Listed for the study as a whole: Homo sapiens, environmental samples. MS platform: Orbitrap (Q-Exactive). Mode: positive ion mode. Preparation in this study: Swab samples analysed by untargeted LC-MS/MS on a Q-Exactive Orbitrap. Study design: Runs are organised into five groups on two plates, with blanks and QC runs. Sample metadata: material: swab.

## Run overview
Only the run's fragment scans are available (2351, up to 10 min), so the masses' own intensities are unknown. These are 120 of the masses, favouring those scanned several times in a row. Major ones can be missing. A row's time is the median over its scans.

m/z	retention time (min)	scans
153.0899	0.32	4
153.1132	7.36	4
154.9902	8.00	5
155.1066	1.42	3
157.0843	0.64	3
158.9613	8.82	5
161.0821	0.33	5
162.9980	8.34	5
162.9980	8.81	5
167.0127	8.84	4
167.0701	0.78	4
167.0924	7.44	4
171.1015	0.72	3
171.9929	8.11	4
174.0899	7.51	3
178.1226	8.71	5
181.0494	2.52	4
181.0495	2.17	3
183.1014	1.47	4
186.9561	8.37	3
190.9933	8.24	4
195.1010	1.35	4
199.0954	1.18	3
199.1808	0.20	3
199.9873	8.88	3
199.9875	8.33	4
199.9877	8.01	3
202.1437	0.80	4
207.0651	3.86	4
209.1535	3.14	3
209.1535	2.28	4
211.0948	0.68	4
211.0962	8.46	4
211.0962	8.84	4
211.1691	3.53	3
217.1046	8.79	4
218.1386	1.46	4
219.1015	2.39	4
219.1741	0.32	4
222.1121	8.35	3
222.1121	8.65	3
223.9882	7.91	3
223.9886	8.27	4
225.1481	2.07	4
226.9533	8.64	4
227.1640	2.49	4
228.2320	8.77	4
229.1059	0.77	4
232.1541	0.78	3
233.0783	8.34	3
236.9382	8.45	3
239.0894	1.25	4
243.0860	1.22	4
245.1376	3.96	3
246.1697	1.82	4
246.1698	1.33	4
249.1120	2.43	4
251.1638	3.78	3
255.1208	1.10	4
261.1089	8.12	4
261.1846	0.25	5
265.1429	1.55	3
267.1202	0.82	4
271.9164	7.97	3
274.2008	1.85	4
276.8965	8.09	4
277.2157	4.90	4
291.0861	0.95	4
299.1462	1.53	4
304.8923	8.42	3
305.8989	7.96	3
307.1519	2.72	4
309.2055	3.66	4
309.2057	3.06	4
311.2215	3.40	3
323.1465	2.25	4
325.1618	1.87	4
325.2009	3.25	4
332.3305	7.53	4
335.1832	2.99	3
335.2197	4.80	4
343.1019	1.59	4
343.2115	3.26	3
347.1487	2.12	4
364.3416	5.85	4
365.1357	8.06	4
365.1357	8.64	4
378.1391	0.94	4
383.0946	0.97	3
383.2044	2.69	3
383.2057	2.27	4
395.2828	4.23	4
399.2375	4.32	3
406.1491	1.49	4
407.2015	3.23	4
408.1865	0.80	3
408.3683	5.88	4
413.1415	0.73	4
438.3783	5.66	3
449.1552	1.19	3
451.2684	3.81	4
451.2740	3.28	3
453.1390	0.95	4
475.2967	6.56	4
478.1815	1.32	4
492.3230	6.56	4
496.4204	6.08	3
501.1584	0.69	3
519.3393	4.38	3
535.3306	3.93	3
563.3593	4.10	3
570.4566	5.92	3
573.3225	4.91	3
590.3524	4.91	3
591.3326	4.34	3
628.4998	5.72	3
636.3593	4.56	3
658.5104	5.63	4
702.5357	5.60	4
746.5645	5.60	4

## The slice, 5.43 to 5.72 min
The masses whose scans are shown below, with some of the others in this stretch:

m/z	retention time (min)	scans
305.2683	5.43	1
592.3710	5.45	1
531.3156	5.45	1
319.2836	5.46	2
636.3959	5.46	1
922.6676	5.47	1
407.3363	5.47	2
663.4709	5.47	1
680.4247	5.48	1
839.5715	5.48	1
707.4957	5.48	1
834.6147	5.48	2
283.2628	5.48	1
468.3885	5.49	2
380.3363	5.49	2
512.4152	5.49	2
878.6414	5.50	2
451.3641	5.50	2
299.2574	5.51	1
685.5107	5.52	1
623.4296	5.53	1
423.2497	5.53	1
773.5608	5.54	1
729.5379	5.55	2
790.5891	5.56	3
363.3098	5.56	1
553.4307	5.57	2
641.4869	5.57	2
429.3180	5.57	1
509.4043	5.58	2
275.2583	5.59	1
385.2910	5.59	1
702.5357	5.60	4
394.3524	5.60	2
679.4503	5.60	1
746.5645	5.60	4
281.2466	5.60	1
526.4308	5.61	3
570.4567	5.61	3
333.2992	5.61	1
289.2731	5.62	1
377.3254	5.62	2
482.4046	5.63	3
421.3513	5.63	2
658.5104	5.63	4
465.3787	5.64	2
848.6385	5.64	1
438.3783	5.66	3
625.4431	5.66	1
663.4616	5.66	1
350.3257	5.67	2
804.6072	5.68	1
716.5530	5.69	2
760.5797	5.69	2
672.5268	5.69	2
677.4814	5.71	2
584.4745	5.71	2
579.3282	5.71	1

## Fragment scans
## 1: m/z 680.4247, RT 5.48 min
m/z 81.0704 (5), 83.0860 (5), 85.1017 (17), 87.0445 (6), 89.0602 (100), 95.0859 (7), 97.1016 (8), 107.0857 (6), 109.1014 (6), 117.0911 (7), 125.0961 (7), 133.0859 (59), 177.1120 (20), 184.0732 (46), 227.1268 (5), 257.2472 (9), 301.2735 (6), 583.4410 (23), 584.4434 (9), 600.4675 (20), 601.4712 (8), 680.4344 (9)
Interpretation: Neutral losses: SO3 to 600.4675. Small ions: 117.0911 C6H13O2+, 109.1014 C8H13+, 107.0857 C8H11+, 97.1016 C7H13+, 95.0859 C7H11+, 89.0602 C4H9O2+, 87.0445 C4H7O2+, 85.1017 C6H13+. Tentative formulas, best first: C37H63NO8P+ 0.19.

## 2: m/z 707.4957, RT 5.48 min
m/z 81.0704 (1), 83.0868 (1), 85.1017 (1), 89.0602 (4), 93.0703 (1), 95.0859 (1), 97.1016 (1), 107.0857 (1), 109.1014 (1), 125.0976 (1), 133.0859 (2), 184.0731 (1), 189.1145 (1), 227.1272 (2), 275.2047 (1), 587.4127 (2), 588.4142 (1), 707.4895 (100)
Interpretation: Small ions: 133.0859 C6H13O3+, 109.1014 C8H13+, 107.0857 C8H11+, 97.1016 C7H13+, 95.0859 C7H11+, 93.0703 C7H9+, 89.0602 C4H9O2+, 85.1017 C6H13+, 81.0704 C6H9+. Tentative formulas, best first: C36H72N2O9P+ 0.23.

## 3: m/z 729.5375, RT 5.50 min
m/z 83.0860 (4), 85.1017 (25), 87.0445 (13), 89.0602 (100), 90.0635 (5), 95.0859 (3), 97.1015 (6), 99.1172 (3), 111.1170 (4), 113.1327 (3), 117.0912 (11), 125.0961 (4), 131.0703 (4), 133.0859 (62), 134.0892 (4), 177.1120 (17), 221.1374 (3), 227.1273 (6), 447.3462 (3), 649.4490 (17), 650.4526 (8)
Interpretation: Likely formula C37H76O13 ([M+H]+, ion C37H77O13+). This scan alone may not settle the call.
Possible structures for C37H76O13 [M+H]+ (probability): CCCCCCCCCCCCCOCCOCCOCCOCCOCCOCCOCCOCCOCCOCCOCCOCCO, p=0.26; CC(C)CCCCCCCCCCOCCOCCOCCOCCOCCOCCOCCOCCOCCOCCOCCOCCO, p=0.04; CCCCCCC(CCCCC)COCCOCCOCCOCCOCCOCCOCCOCCOCCOCCOCCOCCO, p=0.04; CCCCCCCC(CCCCC)OCCOCCOCCOCCOCCOCCOCCOCCOCCOCCOCCOCCO, p=0.03; none of these, p=0.63
Peak assignments: 85.1017 C6H13+; 87.0445 C4H7O2+; 89.0602 C4H9O2+; 97.1015 C7H13+; 117.0912 C6H13O2+; 131.0703 C6H11O3+; 133.0859 C6H13O3+; 177.1120 C8H17O4+; 227.1273 C12H19O4+; 649.4490 C34H65O11+

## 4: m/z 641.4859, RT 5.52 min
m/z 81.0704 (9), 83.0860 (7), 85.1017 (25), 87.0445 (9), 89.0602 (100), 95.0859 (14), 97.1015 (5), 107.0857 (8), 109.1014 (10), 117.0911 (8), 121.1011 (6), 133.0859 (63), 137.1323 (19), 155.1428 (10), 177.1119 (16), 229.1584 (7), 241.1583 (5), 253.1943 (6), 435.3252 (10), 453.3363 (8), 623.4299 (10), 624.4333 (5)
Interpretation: Likely formula C33H68O11 ([M+H]+, ion C33H69O11+). Class: Organooxygen compounds. This scan alone may not settle the call.
Possible structures for C33H68O11 [M+H]+ (probability): C13-Alcohol-10-ethoxylate, CCCCCCCCCCCCCOCCOCCOCCOCCOCCOCCOCCOCCOCCOCCO, p=0.24; none of these, p=0.76
Peak assignments: 81.0704 C6H9+; 83.0860 C6H11+; 85.1017 C6H13+; 87.0445 C4H7O2+; 89.0602 C4H9O2+; 95.0859 C7H11+; 97.1015 C7H13+; 107.0857 C8H11+; 109.1014 C8H13+; 117.0911 C6H13O2+; 133.0859 C6H13O3+; 137.1323 C10H17+; 155.1428 C10H19O+; 177.1119 C8H17O4+; 229.1584 C16H21O+; 241.1583 C17H21O+; 253.1943 C19H25+

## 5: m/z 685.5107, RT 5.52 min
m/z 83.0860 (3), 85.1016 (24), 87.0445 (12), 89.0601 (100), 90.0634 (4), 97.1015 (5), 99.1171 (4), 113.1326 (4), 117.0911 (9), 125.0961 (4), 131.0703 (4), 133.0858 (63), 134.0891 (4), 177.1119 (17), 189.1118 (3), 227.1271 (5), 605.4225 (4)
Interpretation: Likely formula C35H72O12 ([M+H]+, ion C35H73O12+). Class: Organooxygen compounds. This scan alone may not settle the call.
Peak assignments: 85.1016 C6H13+; 87.0445 C4H7O2+; 89.0601 C4H9O2+; 97.1015 C7H13+; 117.0911 C6H13O2+; 133.0858 C6H13O3+; 177.1119 C8H17O4+; 227.1271 C12H19O4+; 605.4225 C32H61O10+

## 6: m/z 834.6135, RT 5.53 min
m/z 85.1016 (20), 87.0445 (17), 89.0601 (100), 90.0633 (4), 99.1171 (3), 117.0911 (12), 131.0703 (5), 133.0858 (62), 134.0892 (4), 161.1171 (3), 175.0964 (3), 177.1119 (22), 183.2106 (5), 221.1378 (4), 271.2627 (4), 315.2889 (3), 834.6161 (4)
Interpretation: [M+NH4]+ of C41H84O15; a weak lead is CCCCCCCCCCCCCOCCOCCOCCOCCOCCOCCOCCOCCOCCOCCOCCOCCOCCOCCO or something close to it. Class: Organooxygen compounds.
Possible structures for C41H84O15 [M+NH4]+ (probability): CCCCCCCCCCCCCOCCOCCOCCOCCOCCOCCOCCOCCOCCOCCOCCOCCOCCOCCO, p=0.37; CC(C)CCCCCCCCCCOCCOCCOCCOCCOCCOCCOCCOCCOCCOCCOCCOCCOCCOCCO, p=0.05; none of these, p=0.58
Peak assignments: 85.1016 C6H13+; 87.0445 C4H7O2+; 89.0601 C4H9O2+; 117.0911 C6H13O2+; 131.0703 C6H11O3+; 133.0858 C6H13O3+; 177.1119 C8H17O4+; 183.2106 C13H27+; 221.1378 C10H21O5+; 834.6161 C41H88NO15+ precursor

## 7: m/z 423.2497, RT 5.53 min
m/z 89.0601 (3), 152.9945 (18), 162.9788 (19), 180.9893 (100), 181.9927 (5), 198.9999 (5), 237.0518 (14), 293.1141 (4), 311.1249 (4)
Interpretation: [M+H]+ of C20H39O7P, probably dibutyl 2-dibutoxyphosphorylbutanedioate, CCCCOC(=O)CC(C(=O)OCCCC)P(=O)(OCCCC)OCCCC.
Possible structures for C20H39O7P [M+H]+ (probability): dibutyl 2-dibutoxyphosphorylbutanedioate, CCCCOC(=O)CC(C(=O)OCCCC)P(=O)(OCCCC)OCCCC, p=0.75; none of these, p=0.25
Peak assignments: 152.9945 C3H6O5P+; 162.9788 C4H4O5P+; 180.9893 C4H6O6P+; 198.9999 C4H8O7P+; 237.0518 C8H14O6P+; 311.1249 C12H24O7P+

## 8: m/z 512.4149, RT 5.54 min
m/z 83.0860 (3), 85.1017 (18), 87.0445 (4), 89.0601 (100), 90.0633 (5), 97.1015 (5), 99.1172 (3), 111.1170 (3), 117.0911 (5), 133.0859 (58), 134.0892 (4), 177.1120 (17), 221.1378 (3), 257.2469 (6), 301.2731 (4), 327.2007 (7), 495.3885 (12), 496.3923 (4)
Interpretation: [M+NH4]+ of C26H54O8; a weak lead is Dodecylheptaglycol, CCCCCCCCCCCCOCCOCCOCCOCCOCCOCCOCCO or something close to it. Class: Organooxygen compounds.
Peak assignments: 85.1017 C6H13+; 89.0601 C4H9O2+; 97.1015 C7H13+; 117.0911 C6H13O2+; 133.0859 C6H13O3+; 177.1120 C8H17O4+; 257.2469 C16H33O2+; 327.2007 C14H31O8+; 495.3885 C26H55O8+

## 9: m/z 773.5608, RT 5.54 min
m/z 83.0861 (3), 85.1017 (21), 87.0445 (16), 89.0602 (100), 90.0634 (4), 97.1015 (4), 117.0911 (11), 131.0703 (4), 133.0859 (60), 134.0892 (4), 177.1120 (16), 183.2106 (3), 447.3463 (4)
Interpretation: Best ion formula, uncertain: C39H81O14+. Another ion of the same compound would help confirm this.
Peak assignments: 85.1017 C6H13+; 87.0445 C4H7O2+; 89.0602 C4H9O2+; 117.0911 C6H13O2+; 131.0703 C6H11O3+; 133.0859 C6H13O3+; 177.1120 C8H17O4+

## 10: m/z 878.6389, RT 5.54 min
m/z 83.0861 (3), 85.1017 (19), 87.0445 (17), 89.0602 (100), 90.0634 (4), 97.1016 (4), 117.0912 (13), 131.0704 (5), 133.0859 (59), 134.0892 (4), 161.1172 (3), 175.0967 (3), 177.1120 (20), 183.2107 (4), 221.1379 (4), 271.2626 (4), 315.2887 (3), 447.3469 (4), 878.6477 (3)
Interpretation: Likely formula C43H88O16 ([M+NH4]+, ion C43H92NO16+).
Possible structures for C43H88O16 [M+NH4]+ (probability): CCCCCCCCCCCCCOCCOCCOCCOCCOCCOCCOCCOCCOCCOCCOCCOCCOCCOCCOCCO, p=0.36; CC(C)CCCCCCCCCCOCCOCCOCCOCCOCCOCCOCCOCCOCCOCCOCCOCCOCCOCCOCCO, p=0.07; none of these, p=0.57
Peak assignments: 85.1017 C6H13+; 87.0445 C4H7O2+; 89.0602 C4H9O2+; 117.0912 C6H13O2+; 131.0704 C6H11O3+; 133.0859 C6H13O3+; 177.1120 C8H17O4+; 878.6477 C43H92NO16+ precursor

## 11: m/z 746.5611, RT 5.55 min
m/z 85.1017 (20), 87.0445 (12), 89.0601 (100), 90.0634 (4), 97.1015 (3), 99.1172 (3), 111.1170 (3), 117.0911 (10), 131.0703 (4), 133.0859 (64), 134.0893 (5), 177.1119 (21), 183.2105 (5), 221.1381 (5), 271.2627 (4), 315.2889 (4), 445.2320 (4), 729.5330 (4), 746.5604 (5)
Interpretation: Comes out with scan 3, and the two masses fit one molecule, C37H76O13, as [M+H]+ there and [M+NH4]+ here. [M+NH4]+ of C37H76O13; a weak lead is CCCCCCCCCCCCCOCCOCCOCCOCCOCCOCCOCCOCCOCCOCCOCCOCCO or something close to it.
Possible structures for C37H76O13 [M+NH4]+ (probability): CCCCCCCCCCCCCOCCOCCOCCOCCOCCOCCOCCOCCOCCOCCOCCOCCO, p=0.37; CC(C)CCCCCCCCCCOCCOCCOCCOCCOCCOCCOCCOCCOCCOCCOCCOCCO, p=0.04; none of these, p=0.59
Peak assignments: 85.1017 C6H13+; 87.0445 C4H7O2+; 89.0601 C4H9O2+; 117.0911 C6H13O2+; 133.0859 C6H13O3+; 177.1119 C8H17O4+; 183.2105 C13H27+; 221.1381 C10H21O5+; 271.2627 C17H35O2+; 746.5604 C37H80NO13+ precursor

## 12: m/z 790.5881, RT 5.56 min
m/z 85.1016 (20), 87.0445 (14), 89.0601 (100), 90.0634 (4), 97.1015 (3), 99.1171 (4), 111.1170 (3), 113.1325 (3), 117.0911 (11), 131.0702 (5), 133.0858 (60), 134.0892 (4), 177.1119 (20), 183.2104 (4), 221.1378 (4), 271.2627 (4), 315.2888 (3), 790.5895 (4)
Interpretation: Likely formula C39H80O14 ([M+NH4]+, ion C39H84NO14+).
Possible structures for C39H80O14 [M+NH4]+ (probability): CCCCCCCCCCCCCOCCOCCOCCOCCOCCOCCOCCOCCOCCOCCOCCOCCOCCO, p=0.45; CC(C)CCCCCCCCCCOCCOCCOCCOCCOCCOCCOCCOCCOCCOCCOCCOCCOCCO, p=0.05; none of these, p=0.50
Peak assignments: 85.1016 C6H13+; 87.0445 C4H7O2+; 89.0601 C4H9O2+; 117.0911 C6H13O2+; 131.0702 C6H11O3+; 133.0858 C6H13O3+; 177.1119 C8H17O4+; 271.2627 C17H35O2+; 790.5895 C39H84NO14+ precursor

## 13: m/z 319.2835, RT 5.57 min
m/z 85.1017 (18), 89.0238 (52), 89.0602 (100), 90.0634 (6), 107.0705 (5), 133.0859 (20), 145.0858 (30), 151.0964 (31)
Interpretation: [M+H]+ of C18H38O4; a weak lead is Triethylene Glycol Monododecyl Ether, CCCCCCCCCCCCOCCOCCOCCO or something close to it. Class: Organooxygen compounds.
Peak assignments: 85.1017 C6H13+; 89.0238 C3H5O3+; 107.0705 C4H11O3+; 145.0858 C7H13O3+; 151.0964 C6H15O4+

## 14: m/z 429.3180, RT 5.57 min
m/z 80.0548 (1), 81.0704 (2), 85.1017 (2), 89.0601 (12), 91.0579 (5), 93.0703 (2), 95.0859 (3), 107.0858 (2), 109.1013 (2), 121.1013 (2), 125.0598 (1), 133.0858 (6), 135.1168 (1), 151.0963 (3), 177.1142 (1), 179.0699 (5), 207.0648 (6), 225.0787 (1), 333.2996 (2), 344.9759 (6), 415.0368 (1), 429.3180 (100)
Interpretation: Best ion formula, uncertain: C24H45O6+. This scan alone may not settle the call.
Peak assignments: 81.0704 C6H9+; 85.1017 C6H13+; 93.0703 C7H9+; 95.0859 C7H11+; 107.0858 C8H11+; 109.1013 C8H13+; 125.0598 C7H9O2+; 135.1168 C10H15+; 151.0963 C6H15O4+; 179.0699 C10H11O3+; 333.2996 C19H41O4+; 429.3180 C24H45O6+ precursor

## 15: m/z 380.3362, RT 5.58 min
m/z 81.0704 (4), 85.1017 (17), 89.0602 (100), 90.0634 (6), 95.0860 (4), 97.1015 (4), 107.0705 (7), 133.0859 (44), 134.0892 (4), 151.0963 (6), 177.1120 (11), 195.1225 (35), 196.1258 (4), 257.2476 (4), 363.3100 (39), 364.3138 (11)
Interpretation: [M+NH4]+ of C20H42O5; probably 3,6,9,12-Tetraoxatetracosan-1-ol, CCCCCCCCCCCCOCCOCCOCCOCCO or a near isomer. Class: Organooxygen compounds.
Peak assignments: 85.1017 C6H13+; 107.0705 C4H11O3+; 151.0963 C6H15O4+; 195.1225 C8H19O5+; 363.3100 C20H43O5+

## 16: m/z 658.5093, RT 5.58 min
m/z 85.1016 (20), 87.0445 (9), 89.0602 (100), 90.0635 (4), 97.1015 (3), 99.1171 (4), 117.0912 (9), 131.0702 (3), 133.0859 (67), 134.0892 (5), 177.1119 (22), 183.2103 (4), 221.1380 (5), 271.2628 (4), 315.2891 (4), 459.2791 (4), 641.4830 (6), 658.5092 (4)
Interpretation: [M+NH4]+ of C33H68O11; a weak lead is C13-Alcohol-10-ethoxylate, CCCCCCCCCCCCCOCCOCCOCCOCCOCCOCCOCCOCCOCCOCCO or something close to it. Class: Organooxygen compounds.
Possible structures for C33H68O11 [M+NH4]+ (probability): C13-Alcohol-10-ethoxylate, CCCCCCCCCCCCCOCCOCCOCCOCCOCCOCCOCCOCCOCCOCCO, p=0.41; CC(C)CCCCCCCCCCOCCOCCOCCOCCOCCOCCOCCOCCOCCOCCO, p=0.05; none of these, p=0.54
Peak assignments: 85.1016 C6H13+; 87.0445 C4H7O2+; 89.0602 C4H9O2+; 117.0912 C6H13O2+; 133.0859 C6H13O3+; 177.1119 C8H17O4+; 183.2103 C13H27+; 221.1380 C10H21O5+; 271.2628 C17H35O2+; 459.2791 C20H43O11+; 641.4830 C33H69O11+; 658.5092 C33H72NO11+ precursor

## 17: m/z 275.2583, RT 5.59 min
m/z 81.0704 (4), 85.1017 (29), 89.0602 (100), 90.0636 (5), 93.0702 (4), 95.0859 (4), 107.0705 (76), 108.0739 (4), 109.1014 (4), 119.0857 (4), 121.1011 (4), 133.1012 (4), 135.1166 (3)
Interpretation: [M+H]+ of C16H34O3; probably 2-(2-dodecoxyethoxy)ethanol, CCCCCCCCCCCCOCCOCCO or a near isomer. Class: Organooxygen compounds.
Peak assignments: 81.0704 C6H9+; 85.1017 C6H13+; 107.0705 C4H11O3+

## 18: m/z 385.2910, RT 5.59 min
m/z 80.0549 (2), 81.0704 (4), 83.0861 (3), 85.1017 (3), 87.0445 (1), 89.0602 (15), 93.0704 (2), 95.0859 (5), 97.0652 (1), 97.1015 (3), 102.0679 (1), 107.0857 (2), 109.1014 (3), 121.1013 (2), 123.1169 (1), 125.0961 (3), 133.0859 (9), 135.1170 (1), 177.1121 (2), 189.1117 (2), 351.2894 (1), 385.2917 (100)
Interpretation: Best ion formula, uncertain: C20H42NaO5+.
Peak assignments: 81.0704 C6H9+; 83.0861 C6H11+; 85.1017 C6H13+; 87.0445 C4H7O2+; 93.0704 C7H9+; 95.0859 C7H11+; 97.0652 C6H9O+; 97.1015 C7H13+; 107.0857 C8H11+; 109.1014 C8H13+; 123.1169 C9H15+; 135.1170 C10H15+; 189.1117 C9H17O4+; 385.2917 C20H42NaO5+ precursor

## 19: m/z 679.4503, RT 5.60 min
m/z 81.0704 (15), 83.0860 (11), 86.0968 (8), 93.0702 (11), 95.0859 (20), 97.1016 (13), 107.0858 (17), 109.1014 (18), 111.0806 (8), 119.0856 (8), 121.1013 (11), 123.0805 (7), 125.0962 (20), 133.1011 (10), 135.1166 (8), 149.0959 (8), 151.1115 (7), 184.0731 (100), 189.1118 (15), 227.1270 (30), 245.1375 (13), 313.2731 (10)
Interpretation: Small ions: 135.1166 C10H15+, 133.1011 C10H13+, 119.0856 C9H11+, 111.0806 C7H11O+, 109.1014 C8H13+, 107.0858 C8H11+, 97.1016 C7H13+, 95.0859 C7H11+, 93.0702 C7H9+, 86.0968 C5H12N+, 83.0860 C6H11+, 81.0704 C6H9+.

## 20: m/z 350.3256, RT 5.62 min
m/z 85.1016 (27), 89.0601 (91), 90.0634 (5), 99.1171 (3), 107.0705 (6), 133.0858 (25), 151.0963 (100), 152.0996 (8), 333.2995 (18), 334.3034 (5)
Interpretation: [M+NH4]+ of C19H40O4; a weak lead is 2-[2-(2-tridecoxyethoxy)ethoxy]ethanol, CCCCCCCCCCCCCOCCOCCOCCO or something close to it. Class: Organooxygen compounds.
Peak assignments: 85.1016 C6H13+; 107.0705 C4H11O3+; 151.0963 C6H15O4+; 333.2995 C19H41O4+

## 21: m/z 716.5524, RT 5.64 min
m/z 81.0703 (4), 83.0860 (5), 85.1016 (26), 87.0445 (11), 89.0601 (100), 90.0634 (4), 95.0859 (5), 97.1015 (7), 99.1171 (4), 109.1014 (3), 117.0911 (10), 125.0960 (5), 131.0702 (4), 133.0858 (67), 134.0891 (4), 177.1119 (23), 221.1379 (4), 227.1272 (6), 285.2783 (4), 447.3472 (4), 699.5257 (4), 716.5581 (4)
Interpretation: [M+NH4]+ of C36H74O12; a weak lead is CCCCCCCCCCCCCCOCCOCCOCCOCCOCCOCCOCCOCCOCCOCCOCCO or something close to it. Class: Organooxygen compounds.
Peak assignments: 81.0703 C6H9+; 83.0860 C6H11+; 85.1016 C6H13+; 87.0445 C4H7O2+; 89.0601 C4H9O2+; 95.0859 C7H11+; 97.1015 C7H13+; 117.0911 C6H13O2+; 133.0858 C6H13O3+; 177.1119 C8H17O4+; 221.1379 C10H21O5+; 227.1272 C12H19O4+; 699.5257 C36H75O12+; 716.5581 C36H78NO12+ precursor

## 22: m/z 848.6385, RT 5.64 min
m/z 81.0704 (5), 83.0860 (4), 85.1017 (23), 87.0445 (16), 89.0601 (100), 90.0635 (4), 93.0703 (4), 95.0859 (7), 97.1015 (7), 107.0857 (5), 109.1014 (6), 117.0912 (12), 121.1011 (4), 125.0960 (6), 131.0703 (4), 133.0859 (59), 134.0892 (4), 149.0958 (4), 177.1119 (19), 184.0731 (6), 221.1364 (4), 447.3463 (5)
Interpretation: Small ions: 117.0912 C6H13O2+, 109.1014 C8H13+, 107.0857 C8H11+, 97.1015 C7H13+, 95.0859 C7H11+, 89.0601 C4H9O2+, 87.0445 C4H7O2+, 85.1017 C6H13+, 81.0704 C6H9+.

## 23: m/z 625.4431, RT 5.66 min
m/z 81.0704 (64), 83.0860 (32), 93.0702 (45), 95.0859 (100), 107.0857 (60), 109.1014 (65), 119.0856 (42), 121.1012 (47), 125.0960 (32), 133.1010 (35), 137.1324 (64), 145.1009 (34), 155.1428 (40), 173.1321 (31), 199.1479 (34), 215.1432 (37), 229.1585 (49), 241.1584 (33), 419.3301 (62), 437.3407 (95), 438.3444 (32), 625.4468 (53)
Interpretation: Tentative formulas, best first: C39H61O6+ 0.55; C37H62NaO6+ 0.39. The first would be C39H60O6 as [M+H]+. If C39H61O6+: peaks explained: 437.3407 C30H45O2+, 419.3301 C30H43O+, 241.1584 C17H21O+, 229.1585 C16H21O+, 215.1432 C15H19O+, 199.1479 C15H19+, 173.1321 C13H17+, 155.1428 C10H19O+, 145.1009 C11H13+, 137.1324 C10H17+, 133.1010 C10H13+, 119.0856 C9H11+, 109.1014 C8H13+, 107.0857 C8H11+, 95.0859 C7H11+, 93.0702 C7H9+, 83.0860 C6H11+, 81.0704 C6H9+.

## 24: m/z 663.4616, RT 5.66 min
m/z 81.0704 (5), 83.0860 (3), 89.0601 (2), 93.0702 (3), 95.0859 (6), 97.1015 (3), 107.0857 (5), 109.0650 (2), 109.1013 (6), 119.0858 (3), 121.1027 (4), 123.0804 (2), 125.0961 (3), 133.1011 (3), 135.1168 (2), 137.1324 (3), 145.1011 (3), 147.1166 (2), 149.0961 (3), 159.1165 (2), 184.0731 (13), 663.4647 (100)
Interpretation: Small ions: 159.1165 C12H15+, 147.1166 C11H15+, 145.1011 C11H13+, 137.1324 C10H17+, 135.1168 C10H15+, 133.1011 C10H13+, 119.0858 C9H11+, 109.1013 C8H13+, 109.0650 C7H9O+, 107.0857 C8H11+, 97.1015 C7H13+, 95.0859 C7H11+, 93.0702 C7H9+, 89.0601 C4H9O2+, 83.0860 C6H11+, 81.0704 C6H9+.

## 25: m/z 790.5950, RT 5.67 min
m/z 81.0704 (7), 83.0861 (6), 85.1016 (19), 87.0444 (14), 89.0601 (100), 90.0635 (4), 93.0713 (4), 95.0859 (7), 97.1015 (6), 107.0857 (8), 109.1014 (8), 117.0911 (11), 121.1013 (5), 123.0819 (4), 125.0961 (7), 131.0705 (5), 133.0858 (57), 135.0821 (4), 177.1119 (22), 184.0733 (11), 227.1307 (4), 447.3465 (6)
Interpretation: Small ions: 117.0911 C6H13O2+, 109.1014 C8H13+, 107.0857 C8H11+, 97.1015 C7H13+, 95.0859 C7H11+, 89.0601 C4H9O2+, 87.0444 C4H7O2+, 85.1016 C6H13+, 83.0861 C6H11+, 81.0704 C6H9+.

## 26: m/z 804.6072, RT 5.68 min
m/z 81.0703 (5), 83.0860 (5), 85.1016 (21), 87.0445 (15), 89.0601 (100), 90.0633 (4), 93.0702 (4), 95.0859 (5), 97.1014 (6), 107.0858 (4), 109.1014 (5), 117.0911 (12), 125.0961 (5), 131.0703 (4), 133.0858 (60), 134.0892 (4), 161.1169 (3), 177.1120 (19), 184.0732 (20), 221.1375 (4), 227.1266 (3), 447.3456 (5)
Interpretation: Best ion formula, uncertain: C40H86NO14+. This scan alone may not settle the call.
Possible structures for C40H82O14 [M+NH4]+ (probability): CCCCCCCCCCCCCCOCCOCCOCCOCCOCCOCCOCCOCCOCCOCCOCCOCCOCCO, p=0.24; none of these, p=0.76
Peak assignments: 81.0703 C6H9+; 83.0860 C6H11+; 85.1016 C6H13+; 87.0445 C4H7O2+; 89.0601 C4H9O2+; 95.0859 C7H11+; 97.1014 C7H13+; 109.1014 C8H13+; 117.0911 C6H13O2+; 131.0703 C6H11O3+; 133.0858 C6H13O3+; 177.1120 C8H17O4+; 221.1375 C10H21O5+

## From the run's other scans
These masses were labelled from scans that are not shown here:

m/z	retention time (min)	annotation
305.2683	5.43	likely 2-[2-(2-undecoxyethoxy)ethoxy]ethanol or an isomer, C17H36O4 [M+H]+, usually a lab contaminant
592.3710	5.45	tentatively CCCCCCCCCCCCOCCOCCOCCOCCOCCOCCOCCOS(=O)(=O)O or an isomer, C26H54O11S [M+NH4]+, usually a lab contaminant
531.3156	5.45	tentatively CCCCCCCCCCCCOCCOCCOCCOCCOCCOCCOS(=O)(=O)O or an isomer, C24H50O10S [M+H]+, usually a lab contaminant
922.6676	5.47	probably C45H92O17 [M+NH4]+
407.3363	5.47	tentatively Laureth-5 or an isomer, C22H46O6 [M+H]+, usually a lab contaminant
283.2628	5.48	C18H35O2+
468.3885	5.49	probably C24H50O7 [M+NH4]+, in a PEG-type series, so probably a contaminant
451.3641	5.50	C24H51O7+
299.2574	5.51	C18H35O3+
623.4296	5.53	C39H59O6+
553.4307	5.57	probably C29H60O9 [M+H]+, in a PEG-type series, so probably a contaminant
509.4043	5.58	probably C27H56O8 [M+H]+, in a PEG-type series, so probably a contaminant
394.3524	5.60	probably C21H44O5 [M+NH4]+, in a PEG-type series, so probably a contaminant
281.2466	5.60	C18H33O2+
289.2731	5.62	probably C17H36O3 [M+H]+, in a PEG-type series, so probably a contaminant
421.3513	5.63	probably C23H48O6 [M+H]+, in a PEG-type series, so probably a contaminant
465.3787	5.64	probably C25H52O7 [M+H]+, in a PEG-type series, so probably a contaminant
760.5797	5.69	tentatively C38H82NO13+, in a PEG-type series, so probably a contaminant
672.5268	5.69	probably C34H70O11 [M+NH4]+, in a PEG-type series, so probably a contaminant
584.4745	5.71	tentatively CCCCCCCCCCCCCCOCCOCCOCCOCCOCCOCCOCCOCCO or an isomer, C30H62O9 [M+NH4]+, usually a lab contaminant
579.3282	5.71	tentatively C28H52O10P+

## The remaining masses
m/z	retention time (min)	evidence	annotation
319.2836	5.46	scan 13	tentatively Triethylene Glycol Monododecyl Ether or an isomer, C18H38O4 [M+H]+, usually a lab contaminant
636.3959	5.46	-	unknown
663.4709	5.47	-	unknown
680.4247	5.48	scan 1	unknown
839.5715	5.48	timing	probably [M+Na]+ of the molecule that gives 834.6147 (C41H84O15), usually a lab contaminant
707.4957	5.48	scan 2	unknown
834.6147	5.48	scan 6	tentatively CCCCCCCCCCCCCOCCOCCOCCOCCOCCOCCOCCOCCOCCOCCOCCOCCOCCOCCO or an isomer, C41H84O15 [M+NH4]+, usually a lab contaminant
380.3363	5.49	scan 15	likely 3,6,9,12-Tetraoxatetracosan-1-ol or an isomer, C20H42O5 [M+NH4]+, usually a lab contaminant
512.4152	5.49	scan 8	tentatively Dodecylheptaglycol or an isomer, C26H54O8 [M+NH4]+, usually a lab contaminant
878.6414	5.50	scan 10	probably C43H88O16 [M+NH4]+
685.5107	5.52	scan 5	probably C35H72O12 [M+H]+
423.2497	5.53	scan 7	likely dibutyl 2-dibutoxyphosphorylbutanedioate, C20H39O7P [M+H]+, usually a lab contaminant
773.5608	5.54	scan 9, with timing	probably [M+H]+ of the molecule that gives 790.5891 (C39H80O14)
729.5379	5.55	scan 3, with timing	probably [M+H]+ of the molecule that gives 746.5645 (C37H76O13), usually a lab contaminant
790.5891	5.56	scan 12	probably C39H80O14 [M+NH4]+
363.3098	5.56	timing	probably [M+H]+ of the molecule that gives 380.3363 (likely 3,6,9,12-Tetraoxatetracosan-1-ol or an isomer), usually a lab contaminant
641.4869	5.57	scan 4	probably C33H68O11 [M+H]+
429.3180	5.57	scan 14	tentatively C24H45O6+
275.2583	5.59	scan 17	likely 2-(2-dodecoxyethoxy)ethanol or an isomer, C16H34O3 [M+H]+, usually a lab contaminant
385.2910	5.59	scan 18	tentatively C20H42NaO5+
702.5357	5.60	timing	probably [M+NH4]+ of the molecule that gives 685.5107 (C35H72O12)
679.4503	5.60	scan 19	unknown
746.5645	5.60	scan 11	tentatively CCCCCCCCCCCCCOCCOCCOCCOCCOCCOCCOCCOCCOCCOCCOCCOCCO or an isomer, C37H76O13 [M+NH4]+, usually a lab contaminant
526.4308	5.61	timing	probably [M+NH4]+ of the molecule that gives 509.4043 (C27H56O8), in a PEG-type series, so probably a contaminant
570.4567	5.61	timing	probably [M+NH4]+ of the molecule that gives 553.4307 (C29H60O9), in a PEG-type series, so probably a contaminant
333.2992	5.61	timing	probably [M+H]+ of the molecule that gives 350.3257 (tentatively 2-[2-(2-tridecoxyethoxy)ethoxy]ethanol or an isomer), usually a lab contaminant
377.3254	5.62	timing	probably [M+H]+ of the molecule that gives 394.3524 (C21H44O5), in a PEG-type series, so probably a contaminant
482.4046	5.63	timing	probably [M+NH4]+ of the molecule that gives 465.3787 (C25H52O7), in a PEG-type series, so probably a contaminant
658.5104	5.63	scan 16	tentatively C13-Alcohol-10-ethoxylate or an isomer, C33H68O11 [M+NH4]+, usually a lab contaminant
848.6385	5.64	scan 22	unknown
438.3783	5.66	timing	probably [M+NH4]+ of the molecule that gives 421.3513 (C23H48O6), in a PEG-type series, so probably a contaminant
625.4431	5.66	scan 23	unknown
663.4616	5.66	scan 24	unknown
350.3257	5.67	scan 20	tentatively 2-[2-(2-tridecoxyethoxy)ethoxy]ethanol or an isomer, C19H40O4 [M+NH4]+, usually a lab contaminant
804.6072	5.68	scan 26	tentatively C40H86NO14+, in a PEG-type series, so probably a contaminant
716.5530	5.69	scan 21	tentatively CCCCCCCCCCCCCCOCCOCCOCCOCCOCCOCCOCCOCCOCCOCCOCCO or an isomer, C36H74O12 [M+NH4]+, usually a lab contaminant
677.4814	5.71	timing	probably [M+Na]+ of the molecule that gives 672.5268 (C34H70O11), in a PEG-type series, so probably a contaminant

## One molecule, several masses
- At 5.48 min, 2 masses probably come from one molecule, tentatively CCCCCCCCCCCCCOCCOCCOCCOCCOCCOCCOCCOCCOCCOCCOCCOCCOCCOCCO or an isomer (C41H84O15), usually a lab contaminant: 834.6147 [M+NH4]+ and 839.5715 [M+Na]+.
- At 5.49 min, 2 masses probably come from one molecule, likely 3,6,9,12-Tetraoxatetracosan-1-ol or an isomer (C20H42O5), usually a lab contaminant: 380.3363 [M+NH4]+ and 363.3098 [M+H]+.
- At 5.52 min, 2 masses probably come from one molecule, C35H72O12: 685.5107 [M+H]+ and 702.5357 [M+NH4]+.
- At 5.56 min, 2 masses probably come from one molecule, C39H80O14: 790.5891 [M+NH4]+ and 773.5608 [M+H]+.
- At 5.57 min, 2 masses probably come from one molecule, C29H60O9, in a PEG-type series, so probably a contaminant: 553.4307 [M+H]+ and 570.4567 [M+NH4]+.
- At 5.58 min, 2 masses probably come from one molecule, C27H56O8, in a PEG-type series, so probably a contaminant: 509.4043 [M+H]+ and 526.4308 [M+NH4]+.
- At 5.60 min, 2 masses probably come from one molecule, C21H44O5, in a PEG-type series, so probably a contaminant: 394.3524 [M+NH4]+ and 377.3254 [M+H]+.
- At 5.60 min, 2 masses probably come from one molecule, tentatively CCCCCCCCCCCCCOCCOCCOCCOCCOCCOCCOCCOCCOCCOCCOCCOCCO or an isomer (C37H76O13), usually a lab contaminant: 746.5645 [M+NH4]+ and 729.5379 [M+H]+.
- At 5.63 min, 2 masses probably come from one molecule, C23H48O6, in a PEG-type series, so probably a contaminant: 421.3513 [M+H]+ and 438.3783 [M+NH4]+.
- At 5.64 min, 2 masses probably come from one molecule, C25H52O7, in a PEG-type series, so probably a contaminant: 465.3787 [M+H]+ and 482.4046 [M+NH4]+.
- At 5.67 min, 2 masses probably come from one molecule, tentatively 2-[2-(2-tridecoxyethoxy)ethoxy]ethanol or an isomer (C19H40O4), usually a lab contaminant: 350.3257 [M+NH4]+ and 333.2992 [M+H]+.
- At 5.69 min, 2 masses probably come from one molecule, C34H70O11, in a PEG-type series, so probably a contaminant: 672.5268 [M+NH4]+ and 677.4814 [M+Na]+.